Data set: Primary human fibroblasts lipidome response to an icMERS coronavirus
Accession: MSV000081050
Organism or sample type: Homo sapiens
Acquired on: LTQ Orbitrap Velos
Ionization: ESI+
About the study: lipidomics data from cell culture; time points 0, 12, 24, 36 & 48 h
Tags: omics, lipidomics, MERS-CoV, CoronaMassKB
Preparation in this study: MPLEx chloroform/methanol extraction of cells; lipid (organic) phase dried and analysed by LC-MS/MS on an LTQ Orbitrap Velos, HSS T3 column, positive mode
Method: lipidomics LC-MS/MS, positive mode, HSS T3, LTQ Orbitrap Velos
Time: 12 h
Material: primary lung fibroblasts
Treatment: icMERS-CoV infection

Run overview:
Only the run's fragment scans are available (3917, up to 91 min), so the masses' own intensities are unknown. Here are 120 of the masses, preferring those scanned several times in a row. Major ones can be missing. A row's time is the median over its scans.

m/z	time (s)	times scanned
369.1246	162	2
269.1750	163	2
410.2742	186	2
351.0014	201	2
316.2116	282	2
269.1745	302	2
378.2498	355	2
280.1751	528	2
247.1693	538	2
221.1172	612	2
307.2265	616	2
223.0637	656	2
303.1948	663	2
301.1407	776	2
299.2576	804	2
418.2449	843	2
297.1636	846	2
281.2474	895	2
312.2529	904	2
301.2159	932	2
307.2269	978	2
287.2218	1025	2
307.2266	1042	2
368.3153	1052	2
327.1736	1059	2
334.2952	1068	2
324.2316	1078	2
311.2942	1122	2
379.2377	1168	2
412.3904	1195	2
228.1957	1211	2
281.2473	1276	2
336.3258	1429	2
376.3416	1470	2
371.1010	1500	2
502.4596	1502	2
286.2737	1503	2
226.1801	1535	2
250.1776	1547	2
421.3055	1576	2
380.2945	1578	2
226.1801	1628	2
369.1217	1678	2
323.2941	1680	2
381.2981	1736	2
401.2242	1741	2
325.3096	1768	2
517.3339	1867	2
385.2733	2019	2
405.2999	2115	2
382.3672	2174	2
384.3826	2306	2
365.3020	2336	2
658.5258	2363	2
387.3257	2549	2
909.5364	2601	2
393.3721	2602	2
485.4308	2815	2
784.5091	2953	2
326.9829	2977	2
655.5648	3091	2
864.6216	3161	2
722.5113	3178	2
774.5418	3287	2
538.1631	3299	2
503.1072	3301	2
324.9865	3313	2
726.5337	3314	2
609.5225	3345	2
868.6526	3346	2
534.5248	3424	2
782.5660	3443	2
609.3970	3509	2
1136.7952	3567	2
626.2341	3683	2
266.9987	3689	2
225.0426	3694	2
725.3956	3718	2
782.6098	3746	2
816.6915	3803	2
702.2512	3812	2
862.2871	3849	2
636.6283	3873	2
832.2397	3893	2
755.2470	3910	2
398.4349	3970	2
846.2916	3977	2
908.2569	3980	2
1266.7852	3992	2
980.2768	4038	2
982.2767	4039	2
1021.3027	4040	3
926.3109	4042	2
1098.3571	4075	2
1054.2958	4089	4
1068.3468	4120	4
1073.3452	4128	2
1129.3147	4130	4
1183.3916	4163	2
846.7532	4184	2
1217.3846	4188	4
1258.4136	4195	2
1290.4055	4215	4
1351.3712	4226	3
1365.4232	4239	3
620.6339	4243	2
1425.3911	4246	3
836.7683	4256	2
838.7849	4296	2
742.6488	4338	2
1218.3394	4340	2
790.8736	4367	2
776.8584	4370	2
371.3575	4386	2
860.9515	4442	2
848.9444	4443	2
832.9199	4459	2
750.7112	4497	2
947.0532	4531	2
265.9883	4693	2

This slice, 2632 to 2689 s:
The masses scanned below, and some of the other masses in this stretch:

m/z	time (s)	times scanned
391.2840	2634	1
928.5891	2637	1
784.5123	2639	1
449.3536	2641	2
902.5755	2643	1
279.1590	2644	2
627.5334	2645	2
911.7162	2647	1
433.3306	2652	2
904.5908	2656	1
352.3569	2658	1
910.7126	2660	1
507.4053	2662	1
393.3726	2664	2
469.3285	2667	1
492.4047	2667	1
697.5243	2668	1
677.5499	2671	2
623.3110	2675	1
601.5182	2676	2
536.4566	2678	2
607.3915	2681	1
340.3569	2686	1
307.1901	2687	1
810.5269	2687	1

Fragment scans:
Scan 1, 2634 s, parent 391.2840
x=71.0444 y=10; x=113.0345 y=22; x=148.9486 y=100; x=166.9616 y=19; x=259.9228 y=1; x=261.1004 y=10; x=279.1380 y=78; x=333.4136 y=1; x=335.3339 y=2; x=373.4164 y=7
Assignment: Best ion formula, uncertain: C24H39O4+. This scan alone may not settle the call. Much of the strong signal is not assigned to this ion.

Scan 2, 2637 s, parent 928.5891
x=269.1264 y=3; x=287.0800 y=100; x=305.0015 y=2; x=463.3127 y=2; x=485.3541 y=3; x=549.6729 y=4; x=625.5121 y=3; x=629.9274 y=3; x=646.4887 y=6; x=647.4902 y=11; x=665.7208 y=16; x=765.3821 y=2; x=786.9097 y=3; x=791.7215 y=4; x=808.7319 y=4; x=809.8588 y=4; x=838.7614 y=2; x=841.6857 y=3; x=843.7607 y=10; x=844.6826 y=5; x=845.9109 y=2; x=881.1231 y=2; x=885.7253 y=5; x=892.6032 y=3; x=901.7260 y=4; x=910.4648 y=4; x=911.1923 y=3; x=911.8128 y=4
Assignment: Best ion formula, uncertain: C49H87NO13P+.

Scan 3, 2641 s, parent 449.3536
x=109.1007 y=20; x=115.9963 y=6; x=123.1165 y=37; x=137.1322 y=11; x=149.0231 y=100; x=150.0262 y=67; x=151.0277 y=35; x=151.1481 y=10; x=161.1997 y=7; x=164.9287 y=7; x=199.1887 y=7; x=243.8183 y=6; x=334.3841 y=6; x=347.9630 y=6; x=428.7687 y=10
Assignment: By mass alone: 151.1481 C11H19+, 137.1322 C10H17+, 123.1165 C9H15+, 109.1007 C8H13+.

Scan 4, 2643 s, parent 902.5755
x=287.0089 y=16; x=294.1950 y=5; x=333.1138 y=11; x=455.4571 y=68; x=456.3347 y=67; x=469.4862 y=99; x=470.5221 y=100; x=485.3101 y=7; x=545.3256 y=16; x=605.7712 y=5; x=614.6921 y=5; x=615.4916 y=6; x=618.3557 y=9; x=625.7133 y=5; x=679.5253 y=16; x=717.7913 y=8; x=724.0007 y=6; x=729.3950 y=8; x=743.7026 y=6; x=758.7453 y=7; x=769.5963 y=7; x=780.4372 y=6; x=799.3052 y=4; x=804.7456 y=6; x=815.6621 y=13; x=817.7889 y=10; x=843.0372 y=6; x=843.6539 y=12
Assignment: Best ion formula, uncertain: C47H85NO13P+. Another ion of the same compound would help confirm this.

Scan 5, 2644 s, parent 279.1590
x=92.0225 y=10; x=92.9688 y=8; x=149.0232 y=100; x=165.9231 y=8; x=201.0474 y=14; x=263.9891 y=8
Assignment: Likely formula C16H22O4 ([M+H]+, ion C16H23O4+). (p = 0.73). Likely class: Benzene and substituted derivatives. This scan alone may not settle the call.
Fragment ions:
- 149.0232 = C8H5O3+ (C8H18O lost)
Possible structures for C16H22O4 [M+H]+ (probability):
- Dibutyl phthalate, CCCCOC(=O)c1ccccc1C(=O)OCCCC (0.27)
- Diisobutyl phthalate, CC(C)COC(=O)c1ccccc1C(=O)OCC(C)C (0.07)
- Octyl hydrogen phthalate, CCCCCCCCOC(=O)c1ccccc1C(=O)O (0.06)
- other (0.60)

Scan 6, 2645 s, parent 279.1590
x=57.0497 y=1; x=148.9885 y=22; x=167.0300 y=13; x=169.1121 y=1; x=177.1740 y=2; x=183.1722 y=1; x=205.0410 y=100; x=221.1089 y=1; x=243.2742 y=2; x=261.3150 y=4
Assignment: Ion formula C16H23O4+; adduct and structure open. This scan alone may not settle the call. Much of the strong signal is not assigned to this ion.

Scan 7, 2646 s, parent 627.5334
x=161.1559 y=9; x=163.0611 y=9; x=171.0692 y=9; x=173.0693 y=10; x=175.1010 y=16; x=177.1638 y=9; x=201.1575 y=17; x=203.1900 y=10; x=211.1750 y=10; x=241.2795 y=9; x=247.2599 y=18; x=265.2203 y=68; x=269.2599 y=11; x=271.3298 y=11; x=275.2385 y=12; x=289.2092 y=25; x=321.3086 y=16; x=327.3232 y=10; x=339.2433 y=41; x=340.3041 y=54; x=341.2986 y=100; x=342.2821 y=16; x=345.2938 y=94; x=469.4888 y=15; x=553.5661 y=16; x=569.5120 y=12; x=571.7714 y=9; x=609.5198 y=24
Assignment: Ion formula C41H71O4+; adduct and structure open. This scan alone may not settle the call. Much of the strong signal is not assigned to this ion.

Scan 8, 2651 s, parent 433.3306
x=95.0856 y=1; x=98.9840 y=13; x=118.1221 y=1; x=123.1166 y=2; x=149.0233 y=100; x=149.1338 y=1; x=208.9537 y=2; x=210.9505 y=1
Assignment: Best ion formula, uncertain: C27H45O4+. (p = 0.58).
Fragment ions:
- 149.0233 = C8H5O3+
Possible structures for C27H44O4 [M+H]+ (probability):
- 2-O-decyl 1-O-nonyl benzene-1,2-dicarboxylate, CCCCCCCCCCOC(=O)c1ccccc1C(=O)OCCCCCCCCC (0.16)
- other (0.84)

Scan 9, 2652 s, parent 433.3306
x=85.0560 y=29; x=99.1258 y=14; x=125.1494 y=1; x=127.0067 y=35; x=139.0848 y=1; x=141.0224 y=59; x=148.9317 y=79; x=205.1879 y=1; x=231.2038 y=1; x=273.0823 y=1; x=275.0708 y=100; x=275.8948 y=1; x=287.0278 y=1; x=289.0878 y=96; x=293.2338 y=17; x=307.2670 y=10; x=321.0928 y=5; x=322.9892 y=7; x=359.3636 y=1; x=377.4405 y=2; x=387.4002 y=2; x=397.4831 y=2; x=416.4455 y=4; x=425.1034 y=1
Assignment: Best ion formula, uncertain: C27H45O4+. Another ion of the same compound would help confirm this. Much of the strong signal is not assigned to this ion.

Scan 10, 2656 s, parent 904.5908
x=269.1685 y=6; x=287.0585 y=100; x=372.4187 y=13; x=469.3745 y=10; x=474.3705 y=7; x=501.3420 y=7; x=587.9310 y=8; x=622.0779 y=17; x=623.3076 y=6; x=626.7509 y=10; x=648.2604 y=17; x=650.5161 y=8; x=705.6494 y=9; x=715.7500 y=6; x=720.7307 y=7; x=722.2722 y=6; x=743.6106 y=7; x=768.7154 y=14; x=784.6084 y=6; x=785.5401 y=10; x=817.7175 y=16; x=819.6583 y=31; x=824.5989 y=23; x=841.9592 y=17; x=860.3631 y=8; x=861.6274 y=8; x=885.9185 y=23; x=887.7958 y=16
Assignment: Best ion formula, uncertain: C47H87NO13P+. Much of the strong signal is not assigned to this ion.

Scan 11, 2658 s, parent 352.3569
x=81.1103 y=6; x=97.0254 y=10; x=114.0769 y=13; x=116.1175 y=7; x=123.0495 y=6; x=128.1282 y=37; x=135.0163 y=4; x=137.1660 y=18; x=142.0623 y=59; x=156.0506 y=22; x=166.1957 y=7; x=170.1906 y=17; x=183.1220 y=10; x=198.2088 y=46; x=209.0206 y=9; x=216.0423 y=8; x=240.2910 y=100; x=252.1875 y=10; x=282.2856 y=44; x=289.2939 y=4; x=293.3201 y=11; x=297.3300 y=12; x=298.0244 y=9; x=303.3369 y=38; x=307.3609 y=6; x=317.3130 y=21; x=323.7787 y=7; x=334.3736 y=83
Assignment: By mass alone: 170.1906 C11H24N+, 116.1175 C5H14N3+.

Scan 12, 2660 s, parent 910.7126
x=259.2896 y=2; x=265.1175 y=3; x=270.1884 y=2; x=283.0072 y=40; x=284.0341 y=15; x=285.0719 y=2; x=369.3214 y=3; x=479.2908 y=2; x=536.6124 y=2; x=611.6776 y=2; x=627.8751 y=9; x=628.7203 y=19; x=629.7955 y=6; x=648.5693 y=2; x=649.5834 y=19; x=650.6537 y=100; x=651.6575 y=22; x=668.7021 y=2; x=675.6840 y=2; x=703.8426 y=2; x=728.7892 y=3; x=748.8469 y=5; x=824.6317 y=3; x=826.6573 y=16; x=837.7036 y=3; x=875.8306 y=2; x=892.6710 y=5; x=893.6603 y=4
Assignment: Best ion formula, uncertain: C56H96NO8+. Another ion of the same compound would help confirm this. (p = 0.67).
Fragment ions:
- 826.6573 = C51H88NO7+ (C5H8O lost)

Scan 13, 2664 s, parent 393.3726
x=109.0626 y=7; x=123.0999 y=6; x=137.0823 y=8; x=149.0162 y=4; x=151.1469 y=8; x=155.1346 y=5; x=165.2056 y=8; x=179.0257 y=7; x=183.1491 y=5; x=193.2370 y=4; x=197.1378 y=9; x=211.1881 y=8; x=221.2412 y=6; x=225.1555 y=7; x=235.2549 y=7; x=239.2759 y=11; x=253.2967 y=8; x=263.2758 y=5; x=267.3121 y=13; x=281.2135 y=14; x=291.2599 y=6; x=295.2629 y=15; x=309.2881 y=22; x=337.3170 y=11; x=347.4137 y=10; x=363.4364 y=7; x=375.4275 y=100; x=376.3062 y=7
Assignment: Best ion formula, uncertain: C26H49O2+. This scan alone may not settle the call. Much of the strong signal is not assigned to this ion.

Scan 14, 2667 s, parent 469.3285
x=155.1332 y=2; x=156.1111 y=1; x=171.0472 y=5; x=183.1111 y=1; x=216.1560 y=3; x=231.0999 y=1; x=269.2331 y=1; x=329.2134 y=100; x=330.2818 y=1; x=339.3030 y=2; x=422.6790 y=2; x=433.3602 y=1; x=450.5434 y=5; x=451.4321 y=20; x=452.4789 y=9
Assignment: Best ion formula, uncertain: C28H46NaO4+. Another ion of the same compound would help confirm this.

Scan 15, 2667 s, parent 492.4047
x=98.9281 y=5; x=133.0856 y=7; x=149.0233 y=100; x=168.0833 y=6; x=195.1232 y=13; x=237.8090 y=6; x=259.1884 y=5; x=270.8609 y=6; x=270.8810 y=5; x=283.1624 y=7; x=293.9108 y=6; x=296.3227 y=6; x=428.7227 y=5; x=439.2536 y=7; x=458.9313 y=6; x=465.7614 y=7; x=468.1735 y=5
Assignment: Best ion formula, uncertain: C30H54NO4+. (p = 0.75).
Fragment ions:
- 149.0233 = C8H5O3+

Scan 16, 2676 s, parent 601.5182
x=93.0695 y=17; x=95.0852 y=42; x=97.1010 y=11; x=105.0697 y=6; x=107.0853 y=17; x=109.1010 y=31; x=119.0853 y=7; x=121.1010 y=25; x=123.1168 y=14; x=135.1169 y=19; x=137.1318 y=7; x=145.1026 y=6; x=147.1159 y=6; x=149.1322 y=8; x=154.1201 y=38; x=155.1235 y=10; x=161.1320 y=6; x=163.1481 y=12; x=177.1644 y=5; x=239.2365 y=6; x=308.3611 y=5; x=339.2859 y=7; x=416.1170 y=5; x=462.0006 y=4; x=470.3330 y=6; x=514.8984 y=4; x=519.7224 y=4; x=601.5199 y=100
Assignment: Best ion formula, uncertain: C39H69O4+.
Fragment ions:
- 601.5199 = C39H69O4+ precursor
- 239.2365 = C16H31O+
- 177.1644 = C13H21+
- 163.1481 = C12H19+
- 161.1320 = C12H17+
- 149.1322 = C11H17+
- 147.1159 = C11H15+
- 137.1318 = C10H17+
- 135.1169 = C10H15+
- 123.1168 = C9H15+
- 121.1010 = C9H13+
- 119.0853 = C9H11+
- 109.1010 = C8H13+
- 107.0853 = C8H11+
- 105.0697 = C8H9+
- 97.1010 = C7H13+
- 95.0852 = C7H11+
- 93.0695 = C7H9+

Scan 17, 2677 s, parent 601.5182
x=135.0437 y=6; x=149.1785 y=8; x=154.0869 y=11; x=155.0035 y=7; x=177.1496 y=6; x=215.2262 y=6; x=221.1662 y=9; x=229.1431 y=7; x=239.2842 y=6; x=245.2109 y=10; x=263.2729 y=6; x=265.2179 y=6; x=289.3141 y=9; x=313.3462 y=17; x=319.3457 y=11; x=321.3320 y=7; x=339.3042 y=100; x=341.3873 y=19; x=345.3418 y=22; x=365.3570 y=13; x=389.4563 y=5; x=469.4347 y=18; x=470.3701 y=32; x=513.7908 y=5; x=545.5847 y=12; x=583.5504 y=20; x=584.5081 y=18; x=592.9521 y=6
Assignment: Best ion formula, uncertain: C39H69O4+. Much of the strong signal is not assigned to this ion.

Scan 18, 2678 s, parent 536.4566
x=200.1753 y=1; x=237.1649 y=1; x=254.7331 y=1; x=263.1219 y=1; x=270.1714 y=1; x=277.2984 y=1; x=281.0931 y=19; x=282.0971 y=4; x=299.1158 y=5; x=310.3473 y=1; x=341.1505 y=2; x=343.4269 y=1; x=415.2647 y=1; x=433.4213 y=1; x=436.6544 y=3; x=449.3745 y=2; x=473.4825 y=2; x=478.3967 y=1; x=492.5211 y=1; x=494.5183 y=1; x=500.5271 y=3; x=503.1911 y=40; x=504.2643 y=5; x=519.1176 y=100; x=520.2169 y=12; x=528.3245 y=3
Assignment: Likely siloxane background ion. This scan alone may not settle the call. (p = 0.93)

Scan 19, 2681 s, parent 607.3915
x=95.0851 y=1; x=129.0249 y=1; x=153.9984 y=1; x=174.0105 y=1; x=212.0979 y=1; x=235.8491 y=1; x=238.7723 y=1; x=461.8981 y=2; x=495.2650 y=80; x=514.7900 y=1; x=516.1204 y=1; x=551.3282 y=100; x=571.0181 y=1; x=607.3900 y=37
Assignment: Best ion formula, uncertain: C38H56O4P+. This scan alone may not settle the call. (p = 0.60).
Fragment ions:
- 607.3900 = C38H56O4P+ precursor
- 551.3282 = C34H48O4P+ (C4H8 lost)
- 495.2650 = C30H40O4P+ (C8H16 lost)

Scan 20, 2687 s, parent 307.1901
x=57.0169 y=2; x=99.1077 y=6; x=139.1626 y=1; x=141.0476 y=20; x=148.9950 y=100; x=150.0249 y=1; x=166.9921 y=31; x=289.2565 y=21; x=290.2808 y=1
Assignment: Ion formula C18H27O4+; adduct and structure open. This scan alone may not settle the call. Much of the strong signal is not assigned to this ion.

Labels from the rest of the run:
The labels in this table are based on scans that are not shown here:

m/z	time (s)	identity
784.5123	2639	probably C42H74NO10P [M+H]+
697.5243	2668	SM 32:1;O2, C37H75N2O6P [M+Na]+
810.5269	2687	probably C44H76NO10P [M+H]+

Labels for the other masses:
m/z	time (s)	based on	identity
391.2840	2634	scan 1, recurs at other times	tentatively C24H39O4+ (the spectrum may be mixed) (perhaps background, or a peak's tail)
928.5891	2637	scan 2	tentatively C49H87NO13P+
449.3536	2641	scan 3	unassigned
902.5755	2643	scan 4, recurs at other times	tentatively C47H85NO13P+ (perhaps background, or a peak's tail)
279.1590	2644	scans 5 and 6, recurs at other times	probably C16H22O4 [M+H]+ (perhaps background, or a peak's tail)
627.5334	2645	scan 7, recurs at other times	probably C41H71O4+ (the spectrum may be mixed) (perhaps background, or a peak's tail)
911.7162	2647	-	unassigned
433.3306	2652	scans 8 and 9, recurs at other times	tentatively C27H45O4+ (perhaps background, or a peak's tail)
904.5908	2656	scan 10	tentatively C47H87NO13P+ (the spectrum may be mixed)
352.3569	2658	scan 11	unassigned
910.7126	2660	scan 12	tentatively C56H96NO8+
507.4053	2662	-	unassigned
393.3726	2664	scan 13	tentatively C26H49O2+ (the spectrum may be mixed)
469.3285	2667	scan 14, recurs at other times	tentatively C28H46NaO4+ (perhaps background, or a peak's tail)
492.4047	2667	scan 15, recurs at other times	tentatively C30H54NO4+ (perhaps background, or a peak's tail)
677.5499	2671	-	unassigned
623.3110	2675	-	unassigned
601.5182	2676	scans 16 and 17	tentatively C39H69O4+
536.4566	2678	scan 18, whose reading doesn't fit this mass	unassigned
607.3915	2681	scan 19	tentatively C38H56O4P+
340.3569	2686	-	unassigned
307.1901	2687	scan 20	probably C18H27O4+ (the spectrum may be mixed)